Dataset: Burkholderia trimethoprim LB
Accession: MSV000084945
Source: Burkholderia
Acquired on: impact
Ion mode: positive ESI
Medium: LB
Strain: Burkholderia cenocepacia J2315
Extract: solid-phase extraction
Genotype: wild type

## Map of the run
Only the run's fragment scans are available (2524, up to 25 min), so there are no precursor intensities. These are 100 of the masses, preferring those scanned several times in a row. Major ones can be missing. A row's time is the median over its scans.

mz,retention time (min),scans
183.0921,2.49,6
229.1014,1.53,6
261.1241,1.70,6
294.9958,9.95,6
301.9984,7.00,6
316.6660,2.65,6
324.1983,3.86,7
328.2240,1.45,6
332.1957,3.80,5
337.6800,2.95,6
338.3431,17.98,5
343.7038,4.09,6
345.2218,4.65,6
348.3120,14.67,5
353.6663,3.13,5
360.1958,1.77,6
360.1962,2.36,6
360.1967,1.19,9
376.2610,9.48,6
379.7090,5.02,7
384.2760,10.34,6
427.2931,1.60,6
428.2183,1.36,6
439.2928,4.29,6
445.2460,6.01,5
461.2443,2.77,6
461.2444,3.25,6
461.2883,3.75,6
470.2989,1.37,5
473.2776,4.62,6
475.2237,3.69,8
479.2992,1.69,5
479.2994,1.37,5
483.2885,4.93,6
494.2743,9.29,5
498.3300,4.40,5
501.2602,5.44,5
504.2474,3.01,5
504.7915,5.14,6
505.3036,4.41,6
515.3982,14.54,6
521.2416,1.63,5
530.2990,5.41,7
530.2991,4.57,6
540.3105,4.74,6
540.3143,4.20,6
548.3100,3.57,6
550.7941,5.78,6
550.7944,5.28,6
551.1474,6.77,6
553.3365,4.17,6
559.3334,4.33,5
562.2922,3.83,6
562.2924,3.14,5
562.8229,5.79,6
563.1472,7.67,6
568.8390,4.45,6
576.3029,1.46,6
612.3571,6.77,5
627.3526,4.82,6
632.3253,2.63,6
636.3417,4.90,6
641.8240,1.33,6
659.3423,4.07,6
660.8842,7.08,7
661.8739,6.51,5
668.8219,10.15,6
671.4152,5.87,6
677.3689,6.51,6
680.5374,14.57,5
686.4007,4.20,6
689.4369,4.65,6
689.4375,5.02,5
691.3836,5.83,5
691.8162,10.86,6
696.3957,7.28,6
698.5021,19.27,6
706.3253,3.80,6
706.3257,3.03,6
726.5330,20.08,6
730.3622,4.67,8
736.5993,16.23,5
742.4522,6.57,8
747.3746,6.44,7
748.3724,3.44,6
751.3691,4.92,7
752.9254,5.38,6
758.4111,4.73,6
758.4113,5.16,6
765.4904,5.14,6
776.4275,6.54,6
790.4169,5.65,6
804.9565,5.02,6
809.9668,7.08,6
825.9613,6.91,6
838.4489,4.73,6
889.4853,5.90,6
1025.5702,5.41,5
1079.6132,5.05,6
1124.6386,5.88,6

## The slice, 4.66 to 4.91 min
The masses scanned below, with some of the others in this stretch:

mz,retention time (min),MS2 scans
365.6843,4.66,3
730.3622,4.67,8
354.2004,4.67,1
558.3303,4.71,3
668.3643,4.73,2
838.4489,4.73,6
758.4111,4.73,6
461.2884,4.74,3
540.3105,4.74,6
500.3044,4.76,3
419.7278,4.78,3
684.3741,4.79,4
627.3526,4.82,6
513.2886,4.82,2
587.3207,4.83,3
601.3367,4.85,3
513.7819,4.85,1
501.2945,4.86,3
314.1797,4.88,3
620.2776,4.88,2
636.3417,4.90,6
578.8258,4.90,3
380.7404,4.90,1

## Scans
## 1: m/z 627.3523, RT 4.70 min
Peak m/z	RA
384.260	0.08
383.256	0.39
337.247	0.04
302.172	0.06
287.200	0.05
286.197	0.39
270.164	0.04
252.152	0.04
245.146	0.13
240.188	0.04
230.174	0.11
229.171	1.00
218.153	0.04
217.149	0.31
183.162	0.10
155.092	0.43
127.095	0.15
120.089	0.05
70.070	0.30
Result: Tentatively Isoleucine, L-prolyl-phenylalanyl-prolylglycyl-prolyl-, CCC(C)C(NC(=O)C1CCCN1C(=O)CNC(=O)C1CCCN1C(=O)C(Cc1ccccc1)NC(=O)C1CCCN1)C(=O)O or a related isomer (C32H46N6O7, [M+H]+). Confidence 0.63. Class: Polypeptides. This scan alone may not settle the call.
Peak assignments: 155.092 C6H11N4O+; 229.171 C15H21N2+; 302.172 C13H24N3O5+

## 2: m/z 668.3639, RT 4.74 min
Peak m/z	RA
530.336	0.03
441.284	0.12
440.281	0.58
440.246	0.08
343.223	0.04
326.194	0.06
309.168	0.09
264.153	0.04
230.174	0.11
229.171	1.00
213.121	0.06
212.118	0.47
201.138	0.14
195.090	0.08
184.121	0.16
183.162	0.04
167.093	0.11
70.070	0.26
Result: Likely formula C30H49N7O10 ([M+H]+, ion C30H50N7O10+). This scan alone may not settle the call. Confidence 0.89.
Peak assignments: 167.093 C7H11N4O+; 229.171 C15H21N2+; 309.168 C13H21N6O3+; 326.194 C13H24N7O3+; 343.223 C17H31N2O5+; 440.246 C26H34NO5+

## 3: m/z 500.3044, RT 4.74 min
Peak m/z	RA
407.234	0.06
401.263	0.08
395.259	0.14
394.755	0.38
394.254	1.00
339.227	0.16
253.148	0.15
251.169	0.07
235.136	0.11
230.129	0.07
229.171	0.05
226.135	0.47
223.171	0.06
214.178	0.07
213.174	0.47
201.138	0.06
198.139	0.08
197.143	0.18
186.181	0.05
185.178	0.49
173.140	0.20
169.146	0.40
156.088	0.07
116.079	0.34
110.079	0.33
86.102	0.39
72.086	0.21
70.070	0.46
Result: Fragments with one fitting formula: 173.140 C7H17N4O+, 169.146 C8H17N4+. Formula: undetermined. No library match.

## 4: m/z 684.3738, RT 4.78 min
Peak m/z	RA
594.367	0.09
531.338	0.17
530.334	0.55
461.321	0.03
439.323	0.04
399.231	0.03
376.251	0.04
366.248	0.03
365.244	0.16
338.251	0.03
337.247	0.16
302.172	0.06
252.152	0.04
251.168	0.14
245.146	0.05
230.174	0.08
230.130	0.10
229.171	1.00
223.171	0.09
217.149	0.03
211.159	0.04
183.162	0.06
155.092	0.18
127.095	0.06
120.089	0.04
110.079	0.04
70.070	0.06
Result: Likely formula C34H49N7O8 ([M+H]+, ion C34H50N7O8+). This scan alone may not settle the call. Confidence 0.81.
Peak assignments: 155.092 C6H11N4O+; 229.171 C15H21N2+; 230.130 C13H16N3O+; 251.168 C18H21N+•; 302.172 C13H24N3O5+; 365.244 C20H33N2O4+; 439.323 C29H43O3+; 530.334 C28H44N5O5+; 594.367 C33H48N5O5+ (loss of CH2N2O3)

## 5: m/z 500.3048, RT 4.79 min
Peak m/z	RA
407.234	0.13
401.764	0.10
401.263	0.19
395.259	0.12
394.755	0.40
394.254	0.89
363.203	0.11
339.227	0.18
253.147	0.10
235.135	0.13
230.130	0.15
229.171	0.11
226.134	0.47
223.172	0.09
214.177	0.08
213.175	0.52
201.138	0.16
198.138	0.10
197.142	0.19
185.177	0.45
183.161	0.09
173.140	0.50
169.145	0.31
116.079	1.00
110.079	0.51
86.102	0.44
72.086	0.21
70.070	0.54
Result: Fragments with one fitting formula: 173.140 C7H17N4O+, 169.145 C8H17N4+. Formula: undetermined. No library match.

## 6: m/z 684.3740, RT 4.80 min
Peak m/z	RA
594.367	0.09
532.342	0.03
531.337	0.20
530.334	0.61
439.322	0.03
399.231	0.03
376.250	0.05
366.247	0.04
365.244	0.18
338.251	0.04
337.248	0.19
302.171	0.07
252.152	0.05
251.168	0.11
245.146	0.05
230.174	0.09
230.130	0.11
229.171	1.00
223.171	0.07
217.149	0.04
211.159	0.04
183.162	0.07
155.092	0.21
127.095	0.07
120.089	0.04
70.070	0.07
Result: Likely formula C34H49N7O8 ([M+H]+, ion C34H50N7O8+). This scan alone may not settle the call. Confidence 0.80.
Peak assignments: 155.092 C6H11N4O+; 229.171 C15H21N2+; 230.130 C13H16N3O+; 251.168 C18H21N+•; 302.171 C13H24N3O5+; 365.244 C20H33N2O4+; 530.334 C28H44N5O5+; 594.367 C33H48N5O5+ (loss of CH2N2O3)

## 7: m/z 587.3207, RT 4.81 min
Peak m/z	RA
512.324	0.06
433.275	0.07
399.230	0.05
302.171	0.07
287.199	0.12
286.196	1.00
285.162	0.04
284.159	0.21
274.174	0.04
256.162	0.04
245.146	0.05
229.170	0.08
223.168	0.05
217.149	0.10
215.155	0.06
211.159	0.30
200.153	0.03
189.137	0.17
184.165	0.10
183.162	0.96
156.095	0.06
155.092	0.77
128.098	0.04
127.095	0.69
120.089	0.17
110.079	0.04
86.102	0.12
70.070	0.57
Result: Ion formula C29H43N6O7+; adduct and structure open. This scan alone may not settle the call.

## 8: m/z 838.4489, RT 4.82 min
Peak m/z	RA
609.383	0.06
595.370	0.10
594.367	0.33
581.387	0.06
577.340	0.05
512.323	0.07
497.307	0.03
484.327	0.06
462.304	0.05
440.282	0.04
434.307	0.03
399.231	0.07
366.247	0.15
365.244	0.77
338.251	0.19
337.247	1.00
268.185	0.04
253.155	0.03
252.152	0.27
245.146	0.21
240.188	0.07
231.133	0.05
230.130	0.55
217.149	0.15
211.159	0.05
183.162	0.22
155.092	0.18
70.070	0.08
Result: Likely formula C41H59N9O10 ([M+H]+, ion C41H60N9O10+). This scan alone may not settle the call. Confidence 0.91.
Peak assignments: 155.092 C6H11N4O+; 230.130 C13H16N3O+; 252.152 C18H20O+•; 337.247 C15H29N8O+; 365.244 C20H33N2O4+; 462.304 C19H40N7O6+; 484.327 C22H42N7O5+
Structure candidates for C41H59N9O10 [M+H]+, most likely first: CCC(C)C(NC(=O)C1CCCN1C(=O)CNC(=O)C1CCCN1C(=O)C(Cc1ccccc1)NC(=O)C1CCCN1)C(=O)N1CCCC1C(=O)NC(CC(N)=O)C(=O)O 46%; CC(C)CC(NC(=O)C1CCCN1C(=O)CNC(=O)C1CCCN1C(=O)C(Cc1ccccc1)NC(=O)C1CCCN1)C(=O)N1CCCC1C(=O)NC(CC(N)=O)C(=O)O (in silico) 4%; none of these 50%

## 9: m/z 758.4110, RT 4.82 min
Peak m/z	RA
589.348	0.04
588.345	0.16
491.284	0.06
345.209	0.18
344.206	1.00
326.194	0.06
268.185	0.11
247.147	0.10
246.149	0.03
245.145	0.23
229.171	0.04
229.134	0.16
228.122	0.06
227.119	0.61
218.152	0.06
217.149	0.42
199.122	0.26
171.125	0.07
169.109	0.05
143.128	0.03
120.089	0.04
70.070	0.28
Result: Likely formula C37H55N7O10 ([M+H]+, ion C37H56N7O10+). This scan alone may not settle the call. Confidence 0.74.
Peak assignments: 169.109 C7H13N4O+; 171.125 C7H15N4O+; 227.119 C14H15N2O+; 229.134 C14H17N2O+; 229.171 C15H21N2+; 326.194 C13H24N7O3+; 344.206 C13H26N7O4+; 491.284 C20H39N6O8+; 588.345 C35H46N3O5+

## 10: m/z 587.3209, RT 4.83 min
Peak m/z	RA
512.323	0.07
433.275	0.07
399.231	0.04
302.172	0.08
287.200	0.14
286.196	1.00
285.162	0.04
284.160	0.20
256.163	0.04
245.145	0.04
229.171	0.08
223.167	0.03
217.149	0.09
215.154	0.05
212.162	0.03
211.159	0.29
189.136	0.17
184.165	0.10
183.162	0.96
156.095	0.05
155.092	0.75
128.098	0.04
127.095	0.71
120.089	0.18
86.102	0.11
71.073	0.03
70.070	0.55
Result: Ion formula C29H43N6O7+; adduct and structure open. This scan alone may not settle the call.

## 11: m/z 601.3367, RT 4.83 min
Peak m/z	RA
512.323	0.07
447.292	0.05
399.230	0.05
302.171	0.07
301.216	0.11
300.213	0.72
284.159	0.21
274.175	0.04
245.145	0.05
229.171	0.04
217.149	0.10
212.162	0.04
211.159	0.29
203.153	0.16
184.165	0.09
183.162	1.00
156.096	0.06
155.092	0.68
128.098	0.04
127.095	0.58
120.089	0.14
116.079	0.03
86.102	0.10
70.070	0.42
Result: Ion formula C30H45N6O7+; adduct and structure open. This scan alone may not settle the call.

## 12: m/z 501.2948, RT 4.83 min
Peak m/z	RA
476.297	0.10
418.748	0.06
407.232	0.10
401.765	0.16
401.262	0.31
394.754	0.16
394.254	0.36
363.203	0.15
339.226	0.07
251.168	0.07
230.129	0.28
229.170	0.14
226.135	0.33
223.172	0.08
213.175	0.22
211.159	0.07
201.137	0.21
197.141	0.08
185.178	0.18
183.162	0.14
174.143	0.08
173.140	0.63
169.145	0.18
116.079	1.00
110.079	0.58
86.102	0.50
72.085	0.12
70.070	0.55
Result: Fragments with one fitting formula: 173.140 C7H17N4O+, 169.145 C8H17N4+. Formula: undetermined. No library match.

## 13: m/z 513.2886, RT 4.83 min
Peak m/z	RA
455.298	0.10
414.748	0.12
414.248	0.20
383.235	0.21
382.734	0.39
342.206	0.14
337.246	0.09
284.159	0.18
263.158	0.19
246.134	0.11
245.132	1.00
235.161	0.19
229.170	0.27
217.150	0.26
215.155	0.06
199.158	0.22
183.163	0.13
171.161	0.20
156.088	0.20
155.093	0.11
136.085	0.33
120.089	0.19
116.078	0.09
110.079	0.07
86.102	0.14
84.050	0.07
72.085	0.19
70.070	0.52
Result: Fragments with one fitting formula: 171.161 C8H19N4+, 155.093 C6H11N4O+. Formula: undetermined. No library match.

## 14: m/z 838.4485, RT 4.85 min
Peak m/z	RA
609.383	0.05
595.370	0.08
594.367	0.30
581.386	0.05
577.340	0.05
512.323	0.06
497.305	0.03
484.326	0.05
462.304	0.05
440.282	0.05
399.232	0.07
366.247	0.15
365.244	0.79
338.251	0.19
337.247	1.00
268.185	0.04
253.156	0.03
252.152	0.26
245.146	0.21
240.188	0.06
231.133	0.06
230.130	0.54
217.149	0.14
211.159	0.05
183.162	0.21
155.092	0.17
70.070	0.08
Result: Likely formula C41H59N9O10 ([M+H]+, ion C41H60N9O10+). This scan alone may not settle the call. Confidence 0.84.
Peak assignments: 155.092 C6H11N4O+; 230.130 C13H16N3O+; 252.152 C18H20O+•; 337.247 C15H29N8O+; 365.244 C20H33N2O4+; 462.304 C19H40N7O6+; 484.326 C22H42N7O5+
Structure candidates for C41H59N9O10 [M+H]+, most likely first: CCC(C)C(NC(=O)C1CCCN1C(=O)CNC(=O)C1CCCN1C(=O)C(Cc1ccccc1)NC(=O)C1CCCN1)C(=O)N1CCCC1C(=O)NC(CC(N)=O)C(=O)O 35%; CC(C)CC(NC(=O)C1CCCN1C(=O)CNC(=O)C1CCCN1C(=O)C(Cc1ccccc1)NC(=O)C1CCCN1)C(=O)N1CCCC1C(=O)NC(CC(N)=O)C(=O)O (in silico) 3%; none of these 62%

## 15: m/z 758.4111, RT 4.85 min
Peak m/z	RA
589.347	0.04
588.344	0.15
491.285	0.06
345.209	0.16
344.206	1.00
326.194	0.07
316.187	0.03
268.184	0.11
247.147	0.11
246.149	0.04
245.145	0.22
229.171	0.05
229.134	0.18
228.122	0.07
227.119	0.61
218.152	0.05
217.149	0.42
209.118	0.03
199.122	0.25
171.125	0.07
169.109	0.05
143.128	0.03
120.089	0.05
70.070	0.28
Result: Tentative composition C37H56N7O10+. This scan alone may not settle the call. Confidence 0.70.
Peak assignments: 169.109 C7H13N4O+; 171.125 C7H15N4O+; 227.119 C14H15N2O+; 229.134 C14H17N2O+; 229.171 C15H21N2+; 326.194 C13H24N7O3+; 344.206 C13H26N7O4+; 491.285 C20H39N6O8+; 588.344 C35H46N3O5+

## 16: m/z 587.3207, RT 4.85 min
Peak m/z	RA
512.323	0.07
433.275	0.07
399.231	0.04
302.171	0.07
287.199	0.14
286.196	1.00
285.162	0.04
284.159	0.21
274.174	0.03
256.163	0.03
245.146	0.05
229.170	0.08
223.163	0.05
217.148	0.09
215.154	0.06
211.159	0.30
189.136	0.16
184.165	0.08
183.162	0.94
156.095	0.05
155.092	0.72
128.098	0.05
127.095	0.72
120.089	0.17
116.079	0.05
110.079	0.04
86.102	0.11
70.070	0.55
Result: Ion formula C29H43N6O7+; adduct and structure open. This scan alone may not settle the call.

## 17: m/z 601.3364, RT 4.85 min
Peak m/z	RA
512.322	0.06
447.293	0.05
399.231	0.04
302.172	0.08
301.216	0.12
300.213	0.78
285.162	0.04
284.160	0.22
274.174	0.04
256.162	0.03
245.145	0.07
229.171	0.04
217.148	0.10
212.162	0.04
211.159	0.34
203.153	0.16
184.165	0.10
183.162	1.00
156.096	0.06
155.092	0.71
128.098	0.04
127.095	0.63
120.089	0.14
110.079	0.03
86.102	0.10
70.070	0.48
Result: Ion formula C30H45N6O7+; adduct and structure open. This scan alone may not settle the call.

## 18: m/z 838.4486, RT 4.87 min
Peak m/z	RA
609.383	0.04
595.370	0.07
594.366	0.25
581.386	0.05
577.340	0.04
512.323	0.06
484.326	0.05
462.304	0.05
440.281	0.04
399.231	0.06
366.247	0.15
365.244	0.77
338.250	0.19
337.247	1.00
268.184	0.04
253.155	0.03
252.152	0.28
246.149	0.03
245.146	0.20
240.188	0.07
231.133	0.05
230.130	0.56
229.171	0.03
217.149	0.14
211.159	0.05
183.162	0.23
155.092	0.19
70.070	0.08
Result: Likely formula C41H59N9O10 ([M+H]+, ion C41H60N9O10+). This scan alone may not settle the call. Confidence 0.84.
Peak assignments: 155.092 C6H11N4O+; 230.130 C13H16N3O+; 252.152 C18H20O+•; 337.247 C15H29N8O+; 365.244 C20H33N2O4+; 399.231 C24H27N6+; 462.304 C19H40N7O6+; 484.326 C22H42N7O5+; 512.323 C27H46NO8+
Structure candidates for C41H59N9O10 [M+H]+, most likely first: CCC(C)C(NC(=O)C1CCCN1C(=O)CNC(=O)C1CCCN1C(=O)C(Cc1ccccc1)NC(=O)C1CCCN1)C(=O)N1CCCC1C(=O)NC(CC(N)=O)C(=O)O 35%; CC(C)CC(NC(=O)C1CCCN1C(=O)CNC(=O)C1CCCN1C(=O)C(Cc1ccccc1)NC(=O)C1CCCN1)C(=O)N1CCCC1C(=O)NC(CC(N)=O)C(=O)O (in silico) 3%; none of these 62%

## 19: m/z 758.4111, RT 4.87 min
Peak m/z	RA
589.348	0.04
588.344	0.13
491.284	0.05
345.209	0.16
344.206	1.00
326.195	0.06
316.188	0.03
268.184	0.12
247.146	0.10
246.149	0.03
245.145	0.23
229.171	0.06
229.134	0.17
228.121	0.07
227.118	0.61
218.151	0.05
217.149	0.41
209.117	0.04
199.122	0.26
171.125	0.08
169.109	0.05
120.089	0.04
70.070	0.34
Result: Likely formula C37H55N7O10 ([M+H]+, ion C37H56N7O10+). This scan alone may not settle the call. Confidence 0.82.
Peak assignments: 169.109 C7H13N4O+; 171.125 C7H15N4O+; 227.118 C14H15N2O+; 229.134 C14H17N2O+; 229.171 C15H21N2+; 326.195 C13H24N7O3+; 344.206 C13H26N7O4+; 491.284 C20H39N6O8+; 588.344 C35H46N3O5+
Structure candidates for C37H55N7O10 [M+H]+, most likely first: CC(NC(=O)C(N)C(C)C)C(=O)N1CCCC1C(=O)NC(Cc1ccccc1)C(=O)N1CCCC1C(=O)NC(CCC(=O)O)C(=O)NC(C(=O)O)C(C)C (in silico) 18%; none of these 82%

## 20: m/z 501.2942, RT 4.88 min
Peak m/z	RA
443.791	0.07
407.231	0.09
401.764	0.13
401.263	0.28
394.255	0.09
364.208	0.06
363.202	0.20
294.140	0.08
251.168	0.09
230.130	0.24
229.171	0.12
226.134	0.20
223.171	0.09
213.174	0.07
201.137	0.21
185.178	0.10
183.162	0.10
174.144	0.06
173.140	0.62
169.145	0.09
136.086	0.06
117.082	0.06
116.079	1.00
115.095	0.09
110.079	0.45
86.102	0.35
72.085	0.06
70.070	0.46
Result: Fragments with one fitting formula: 173.140 C7H17N4O+, 169.145 C8H17N4+. Formula: undetermined. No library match.

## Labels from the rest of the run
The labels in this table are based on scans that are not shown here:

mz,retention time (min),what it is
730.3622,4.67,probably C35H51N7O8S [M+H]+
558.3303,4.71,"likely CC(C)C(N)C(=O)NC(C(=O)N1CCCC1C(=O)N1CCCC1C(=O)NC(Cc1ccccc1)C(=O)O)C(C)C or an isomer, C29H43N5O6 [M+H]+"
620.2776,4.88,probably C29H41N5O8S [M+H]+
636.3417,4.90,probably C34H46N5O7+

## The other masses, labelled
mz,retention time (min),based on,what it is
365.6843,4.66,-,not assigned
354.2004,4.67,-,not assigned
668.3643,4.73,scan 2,probably C30H49N7O10 [M+H]+
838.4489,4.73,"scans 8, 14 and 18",probably C41H59N9O10 [M+H]+
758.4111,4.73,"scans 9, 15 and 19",probably C37H55N7O10 [M+H]+
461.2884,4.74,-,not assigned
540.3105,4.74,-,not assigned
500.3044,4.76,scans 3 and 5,not assigned
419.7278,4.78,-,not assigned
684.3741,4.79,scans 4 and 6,probably C34H49N7O8 [M+H]+
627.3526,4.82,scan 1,"tentatively Isoleucine, L-prolyl-phenylalanyl-prolylglycyl-prolyl- or an isomer, C32H46N6O7 [M+H]+"
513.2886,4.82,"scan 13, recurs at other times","not assigned (perhaps background, or a peak's tail)"
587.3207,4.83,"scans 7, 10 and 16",probably C29H43N6O7+
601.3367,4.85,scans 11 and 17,probably C30H45N6O7+
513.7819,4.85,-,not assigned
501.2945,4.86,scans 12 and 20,not assigned
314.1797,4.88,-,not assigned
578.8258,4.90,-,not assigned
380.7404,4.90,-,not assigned